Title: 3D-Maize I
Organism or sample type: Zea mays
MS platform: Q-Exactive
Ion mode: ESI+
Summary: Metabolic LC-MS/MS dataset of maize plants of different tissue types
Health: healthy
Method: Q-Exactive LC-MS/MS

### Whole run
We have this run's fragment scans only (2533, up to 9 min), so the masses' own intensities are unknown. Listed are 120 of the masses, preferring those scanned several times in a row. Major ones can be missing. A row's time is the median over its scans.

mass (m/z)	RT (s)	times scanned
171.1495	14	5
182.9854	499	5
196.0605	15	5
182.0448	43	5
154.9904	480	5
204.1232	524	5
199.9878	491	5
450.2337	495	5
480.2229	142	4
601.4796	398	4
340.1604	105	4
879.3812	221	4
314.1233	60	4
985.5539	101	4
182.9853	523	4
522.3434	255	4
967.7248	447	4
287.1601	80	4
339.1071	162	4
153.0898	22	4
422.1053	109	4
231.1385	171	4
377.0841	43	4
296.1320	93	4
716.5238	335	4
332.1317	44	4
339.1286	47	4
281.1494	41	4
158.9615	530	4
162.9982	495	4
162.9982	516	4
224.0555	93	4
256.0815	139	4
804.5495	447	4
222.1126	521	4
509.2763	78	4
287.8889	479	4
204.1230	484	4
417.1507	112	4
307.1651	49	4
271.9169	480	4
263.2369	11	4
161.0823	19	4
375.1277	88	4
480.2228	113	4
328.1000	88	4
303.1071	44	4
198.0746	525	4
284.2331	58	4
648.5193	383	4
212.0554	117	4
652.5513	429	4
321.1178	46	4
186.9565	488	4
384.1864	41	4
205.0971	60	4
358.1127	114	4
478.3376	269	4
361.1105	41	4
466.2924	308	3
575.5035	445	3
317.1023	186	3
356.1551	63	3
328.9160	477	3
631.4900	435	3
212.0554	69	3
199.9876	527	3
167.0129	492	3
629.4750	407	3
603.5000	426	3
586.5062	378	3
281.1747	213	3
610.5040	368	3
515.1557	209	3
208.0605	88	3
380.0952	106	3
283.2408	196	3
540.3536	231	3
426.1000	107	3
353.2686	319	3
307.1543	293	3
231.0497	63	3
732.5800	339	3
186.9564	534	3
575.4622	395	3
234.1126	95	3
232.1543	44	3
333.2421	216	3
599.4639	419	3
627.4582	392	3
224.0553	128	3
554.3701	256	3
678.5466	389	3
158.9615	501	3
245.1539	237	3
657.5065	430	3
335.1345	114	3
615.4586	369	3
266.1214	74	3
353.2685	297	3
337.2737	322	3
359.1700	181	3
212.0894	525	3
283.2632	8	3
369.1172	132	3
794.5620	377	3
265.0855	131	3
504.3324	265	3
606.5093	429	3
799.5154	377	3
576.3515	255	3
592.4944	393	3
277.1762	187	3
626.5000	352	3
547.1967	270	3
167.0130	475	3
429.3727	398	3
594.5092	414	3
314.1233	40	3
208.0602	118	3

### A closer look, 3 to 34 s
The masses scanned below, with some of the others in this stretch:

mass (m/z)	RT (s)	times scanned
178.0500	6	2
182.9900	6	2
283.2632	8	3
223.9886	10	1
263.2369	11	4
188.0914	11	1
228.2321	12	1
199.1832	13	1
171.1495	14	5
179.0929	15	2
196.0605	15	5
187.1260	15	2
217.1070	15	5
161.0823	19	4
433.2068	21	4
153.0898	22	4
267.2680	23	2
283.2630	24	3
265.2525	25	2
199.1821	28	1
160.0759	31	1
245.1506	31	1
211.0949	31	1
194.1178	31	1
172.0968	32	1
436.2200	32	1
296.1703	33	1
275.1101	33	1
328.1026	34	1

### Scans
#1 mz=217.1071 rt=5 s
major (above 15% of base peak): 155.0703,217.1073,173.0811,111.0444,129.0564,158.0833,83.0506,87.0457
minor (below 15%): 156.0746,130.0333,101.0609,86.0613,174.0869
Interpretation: Tentative composition C9H14N4NaO+. A better scan would help confirm this.

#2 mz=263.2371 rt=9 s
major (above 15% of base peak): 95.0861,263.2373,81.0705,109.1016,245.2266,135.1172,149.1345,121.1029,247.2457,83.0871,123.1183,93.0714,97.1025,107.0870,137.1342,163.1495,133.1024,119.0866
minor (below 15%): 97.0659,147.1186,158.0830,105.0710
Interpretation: Precursor loses H2O to 245.2266. Ranked ion formulas (unconfirmed): C18H31O+ 0.93. Assuming C18H31O+: fragment formulas: 245.2266 C18H29+, 135.1172 C10H15+, 133.1024 C10H13+, 119.0866 C9H11+, 109.1016 C8H13+, 105.0710 C8H9+, 97.0659 C6H9O+, 95.0861 C7H11+, 81.0705 C6H9+.

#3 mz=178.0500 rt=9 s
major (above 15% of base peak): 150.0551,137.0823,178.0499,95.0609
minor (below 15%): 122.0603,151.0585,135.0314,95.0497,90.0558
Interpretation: Tentative composition C9H8NO3+. Confidence 0.89.
Candidates, with the chance of each:
5-Methoxyisatin, COc1ccc2c(c1)C(=O)C(=O)N2 as [M+H]+: 9%
2-Hydroxy-7-methoxy-2H-1,4-benzoxazin-3(4H)-one, COc1ccc2c(c1)OC(O)C(=O)N2 as [M+H-H2O]+: 9%
other: 82%
Peak assignments:
95.0497 C6H7O+ (C3HNO2 lost)
122.0603 C7H8NO+ (C2O2 lost)
135.0314 C7H5NO2+•
150.0551 C8H8NO2+ (CO lost)
178.0499 precursor

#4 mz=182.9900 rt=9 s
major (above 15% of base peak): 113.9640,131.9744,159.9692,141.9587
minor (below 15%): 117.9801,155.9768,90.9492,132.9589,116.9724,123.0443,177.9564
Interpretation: Likely inorganic or metal-containing ion. Confidence 0.80.

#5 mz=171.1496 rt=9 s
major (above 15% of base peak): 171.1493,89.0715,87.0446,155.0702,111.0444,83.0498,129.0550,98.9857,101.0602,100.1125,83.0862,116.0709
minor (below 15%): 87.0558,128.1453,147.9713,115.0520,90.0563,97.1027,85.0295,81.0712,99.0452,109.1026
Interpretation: Tentative composition C9H19N2O+.

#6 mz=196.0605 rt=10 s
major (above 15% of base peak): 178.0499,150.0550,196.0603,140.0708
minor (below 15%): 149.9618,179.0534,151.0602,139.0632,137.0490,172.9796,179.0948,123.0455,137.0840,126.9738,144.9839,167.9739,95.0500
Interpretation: Likely formula C9H9NO4 ([M+H]+, ion C9H10NO4+). Confidence 0.89.
Candidates for C9H9NO4 [M+H]+, with the chance of each:
2-Hydroxy-7-methoxy-2H-1,4-benzoxazin-3(4H)-one, COc1ccc2c(c1)OC(O)C(=O)N2: 37%
other: 63%
Peak assignments:
95.0500 C6H7O+ (C3H3NO3 lost)
140.0708 C7H10NO2+ (C2O2 lost)
150.0550 C8H8NO2+ (CH2O2 lost)
178.0499 C9H8NO3+ (H2O lost)
196.0603 precursor

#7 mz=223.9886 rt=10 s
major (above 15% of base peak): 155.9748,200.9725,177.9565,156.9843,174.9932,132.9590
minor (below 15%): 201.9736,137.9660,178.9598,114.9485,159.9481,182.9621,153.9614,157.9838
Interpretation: Likely inorganic or metal-containing ion. Confidence 0.80.

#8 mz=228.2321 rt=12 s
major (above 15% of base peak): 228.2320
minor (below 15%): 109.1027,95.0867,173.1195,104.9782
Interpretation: Tentative composition C14H30NO+.

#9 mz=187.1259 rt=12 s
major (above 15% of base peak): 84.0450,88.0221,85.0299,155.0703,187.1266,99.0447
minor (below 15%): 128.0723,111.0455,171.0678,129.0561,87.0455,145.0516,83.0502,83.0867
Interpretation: Tentative composition C9H19N2S+. The call may need more than this one scan. Much of the strong signal is not assigned to this ion.

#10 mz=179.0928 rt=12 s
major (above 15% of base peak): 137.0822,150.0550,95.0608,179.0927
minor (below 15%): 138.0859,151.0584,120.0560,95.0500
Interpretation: Tentative composition C8H11N4O+. Confidence 0.71.
Peak assignments:
95.0500 C6H7O+ (C2H4N4 lost)
95.0608 C5H7N2+ (C3H4N2O lost)
120.0560 C6H6N3+ (C2H5NO lost)
137.0822 C6H9N4+ (C2H2O lost)
179.0927 precursor

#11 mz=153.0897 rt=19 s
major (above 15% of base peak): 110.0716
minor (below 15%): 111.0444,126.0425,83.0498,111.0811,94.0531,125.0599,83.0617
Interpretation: Likely formula C9H12O2 ([M+H]+, ion C9H13O2+).

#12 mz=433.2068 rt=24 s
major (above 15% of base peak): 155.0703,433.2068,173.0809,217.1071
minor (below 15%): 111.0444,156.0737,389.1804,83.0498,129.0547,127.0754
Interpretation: Tentatively 1,4,7,14,17,20-hexaoxacyclohexacosane-8,13,21,26-tetrone, O=C1CCCCC(=O)OCCOCCOC(=O)CCCCC(=O)OCCOCCO1 (C20H32O10, [M+H]+). Confidence 0.67. Class: Carboxylic acids and derivatives.
Candidates for C20H32O10 [M+H]+, with the chance of each:
1,4,7,14,17,20-hexaoxacyclohexacosane-8,13,21,26-tetrone, O=C1CCCCC(=O)OCCOCCOC(=O)CCCCC(=O)OCCOCCO1: 67%
other: 33%
Peak assignments:
83.0498 C5H7O+
111.0444 C6H7O2+
127.0754 C7H11O2+
129.0547 C6H9O3+
155.0703 C8H11O3+
173.0809 C8H13O4+
217.1071 C10H17O5+
389.1804 C18H29O9+ (C2H4O lost)
433.2068 precursor

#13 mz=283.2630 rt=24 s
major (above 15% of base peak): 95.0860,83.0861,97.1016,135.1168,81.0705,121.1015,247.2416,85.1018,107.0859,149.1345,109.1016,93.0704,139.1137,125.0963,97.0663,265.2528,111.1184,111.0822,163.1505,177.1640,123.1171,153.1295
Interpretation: The ion is C18H35O2+. Confidence 1.00.
Peak assignments:
81.0705 C6H9+
83.0861 C6H11+
85.1018 C6H13+ (C12H22O2 lost)
93.0704 C7H9+
95.0860 C7H11+ (C11H24O2 lost)
97.1016 C7H13+ (C11H22O2 lost)
107.0859 C8H11+
109.1016 C8H13+ (C10H22O2 lost)
121.1015 C9H13+
123.1171 C9H15+ (C9H20O2 lost)
125.0963 C8H13O+ (C10H22O lost)
135.1168 C10H15+
247.2416 C18H31+ (2 H2O lost)
265.2528 C18H33O+ (H2O lost)

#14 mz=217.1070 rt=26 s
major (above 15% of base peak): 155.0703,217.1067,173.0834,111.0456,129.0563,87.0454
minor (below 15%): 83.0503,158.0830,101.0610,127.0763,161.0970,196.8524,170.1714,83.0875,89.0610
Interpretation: Tentative composition C9H14N4NaO+. A better scan would help confirm this.

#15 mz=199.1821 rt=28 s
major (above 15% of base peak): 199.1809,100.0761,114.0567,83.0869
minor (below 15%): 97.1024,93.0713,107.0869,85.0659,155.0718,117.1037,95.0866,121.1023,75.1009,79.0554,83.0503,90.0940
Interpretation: Tentative composition C11H23N2O+. Confidence 0.64.
Peak assignments:
79.0554 C6H7+
83.0503 C5H7O+ (C6H16N2 lost)
85.0659 C5H9O+ (C6H14N2 lost)
95.0866 C7H11+ (C4H12N2O lost)
100.0761 C5H10NO+ (C6H13N lost)
121.1023 C9H13+
199.1809 precursor

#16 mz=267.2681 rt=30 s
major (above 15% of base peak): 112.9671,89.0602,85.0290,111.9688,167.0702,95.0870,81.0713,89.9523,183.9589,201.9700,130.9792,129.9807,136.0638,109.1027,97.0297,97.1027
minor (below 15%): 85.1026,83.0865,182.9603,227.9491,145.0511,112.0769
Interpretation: The ion is C18H35O+. A better scan would help confirm this. Much of the strong signal is not assigned to this ion.

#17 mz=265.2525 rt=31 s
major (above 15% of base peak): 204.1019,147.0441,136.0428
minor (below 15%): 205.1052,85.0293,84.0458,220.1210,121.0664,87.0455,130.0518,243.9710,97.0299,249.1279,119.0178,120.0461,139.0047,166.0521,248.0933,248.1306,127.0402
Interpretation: The ion is C18H33O+. This ion alone may not settle the call. Much of the strong signal is not assigned to this ion.

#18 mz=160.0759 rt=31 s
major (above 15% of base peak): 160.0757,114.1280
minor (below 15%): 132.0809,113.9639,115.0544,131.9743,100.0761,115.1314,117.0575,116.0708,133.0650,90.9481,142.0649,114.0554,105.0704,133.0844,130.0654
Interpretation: Tentative composition C10H10NO+.

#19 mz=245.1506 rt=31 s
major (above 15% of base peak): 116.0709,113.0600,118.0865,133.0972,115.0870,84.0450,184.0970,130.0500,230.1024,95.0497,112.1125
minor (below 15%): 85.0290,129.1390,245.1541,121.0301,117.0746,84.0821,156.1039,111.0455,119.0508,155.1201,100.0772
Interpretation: Tentative composition C11H21N2O4+. The call may need more than this one scan. Confidence 0.60.
Peak assignments:
84.0450 C4H6NO+ (C7H15NO3 lost)
85.0290 C4H5O2+ (C7H16N2O2 lost)
95.0497 C6H7O+ (C5H14N2O3 lost)
112.1125 C7H14N+ (C4H7NO4 lost)
113.0600 C6H9O2+ (C5H12N2O2 lost)
115.0870 C5H11N2O+ (C6H10O3 lost)
116.0709 C5H10NO2+ (C6H11NO2 lost)
118.0865 C5H12NO2+ (C6H9NO2 lost)
129.1390 C7H17N2+ (C4H4O4 lost)
130.0500 C5H8NO3+ (C6H13NO lost)
133.0972 C5H13N2O2+ (C6H8O2 lost)
184.0970 C9H14NO3+ (C2H7NO lost)

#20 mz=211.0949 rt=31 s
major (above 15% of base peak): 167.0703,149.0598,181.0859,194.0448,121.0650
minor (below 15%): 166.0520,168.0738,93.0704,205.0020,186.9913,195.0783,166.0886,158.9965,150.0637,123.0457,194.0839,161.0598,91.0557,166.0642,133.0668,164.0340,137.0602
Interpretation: The ion is C11H15O4+. Confidence 0.99.
Peak assignments:
93.0704 C7H9+ (C4H6O4 lost)
121.0650 C8H9O+ (C3H6O3 lost)
137.0602 C8H9O2+ (C3H6O2 lost)
149.0598 C9H9O2+ (C2H6O2 lost)
161.0598 C10H9O2+
167.0703 C9H11O3+ (C2H4O lost)
181.0859 C10H13O3+ (CH2O lost)

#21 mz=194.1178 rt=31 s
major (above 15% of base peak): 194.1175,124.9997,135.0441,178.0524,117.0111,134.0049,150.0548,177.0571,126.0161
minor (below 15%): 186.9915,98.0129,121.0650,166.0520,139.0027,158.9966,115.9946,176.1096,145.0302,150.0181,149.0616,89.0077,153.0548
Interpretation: The ion is C11H16NO2+. A better scan would help confirm this. Much of the strong signal is not assigned to this ion.

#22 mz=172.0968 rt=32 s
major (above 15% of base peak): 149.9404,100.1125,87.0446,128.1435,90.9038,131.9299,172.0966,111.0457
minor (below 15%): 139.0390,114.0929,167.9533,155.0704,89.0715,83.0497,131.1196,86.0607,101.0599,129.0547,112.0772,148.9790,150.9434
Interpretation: The ion is C8H14NO3+. A better scan would help confirm this. Much of the strong signal is not assigned to this ion.

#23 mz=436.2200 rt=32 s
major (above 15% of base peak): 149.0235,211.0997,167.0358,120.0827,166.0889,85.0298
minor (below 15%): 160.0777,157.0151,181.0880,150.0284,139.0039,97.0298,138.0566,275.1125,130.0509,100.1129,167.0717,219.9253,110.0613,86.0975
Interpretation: Fragments with one fitting formula: 130.0509 C5H8NO3+, 100.1129 C6H14N+.

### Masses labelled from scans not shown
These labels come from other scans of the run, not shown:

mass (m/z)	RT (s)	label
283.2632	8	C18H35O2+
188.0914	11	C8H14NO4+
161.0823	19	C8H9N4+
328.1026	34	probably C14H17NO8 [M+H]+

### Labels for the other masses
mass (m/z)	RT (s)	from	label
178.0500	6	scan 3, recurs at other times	tentatively C9H8NO3+ (perhaps background, or a peak's tail)
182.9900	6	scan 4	probably an inorganic or metal-containing ion
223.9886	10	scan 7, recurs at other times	probably an inorganic or metal-containing ion (perhaps background, or a peak's tail)
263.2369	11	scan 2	unknown
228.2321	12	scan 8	tentatively C14H30NO+
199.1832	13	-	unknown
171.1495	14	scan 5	tentatively C9H19N2O+
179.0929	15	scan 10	tentatively C8H11N4O+
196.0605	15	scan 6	probably C9H9NO4 [M+H]+
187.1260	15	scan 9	tentatively C9H19N2S+ (the spectrum may be mixed)
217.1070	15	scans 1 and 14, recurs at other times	tentatively C9H14N4NaO+ (perhaps background, or a peak's tail)
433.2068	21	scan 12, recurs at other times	tentatively 1,4,7,14,17,20-hexaoxacyclohexacosane-8,13,21,26-tetrone, C20H32O10 [M+H]+, usually a lab contaminant (perhaps background, or a peak's tail)
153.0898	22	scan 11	probably C9H12O2 [M+H]+
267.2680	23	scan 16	probably C18H35O+ (the spectrum may be mixed)
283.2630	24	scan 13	C18H35O2+
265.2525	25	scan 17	probably C18H33O+ (the spectrum may be mixed)
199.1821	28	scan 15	tentatively C11H23N2O+
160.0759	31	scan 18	tentatively C10H10NO+
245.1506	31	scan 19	tentatively C11H21N2O4+
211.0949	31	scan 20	C11H15O4+
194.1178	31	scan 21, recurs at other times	probably C11H16NO2+ (the spectrum may be mixed) (perhaps background, or a peak's tail)
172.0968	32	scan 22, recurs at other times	probably C8H14NO3+ (the spectrum may be mixed) (perhaps background, or a peak's tail)
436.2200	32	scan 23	unknown
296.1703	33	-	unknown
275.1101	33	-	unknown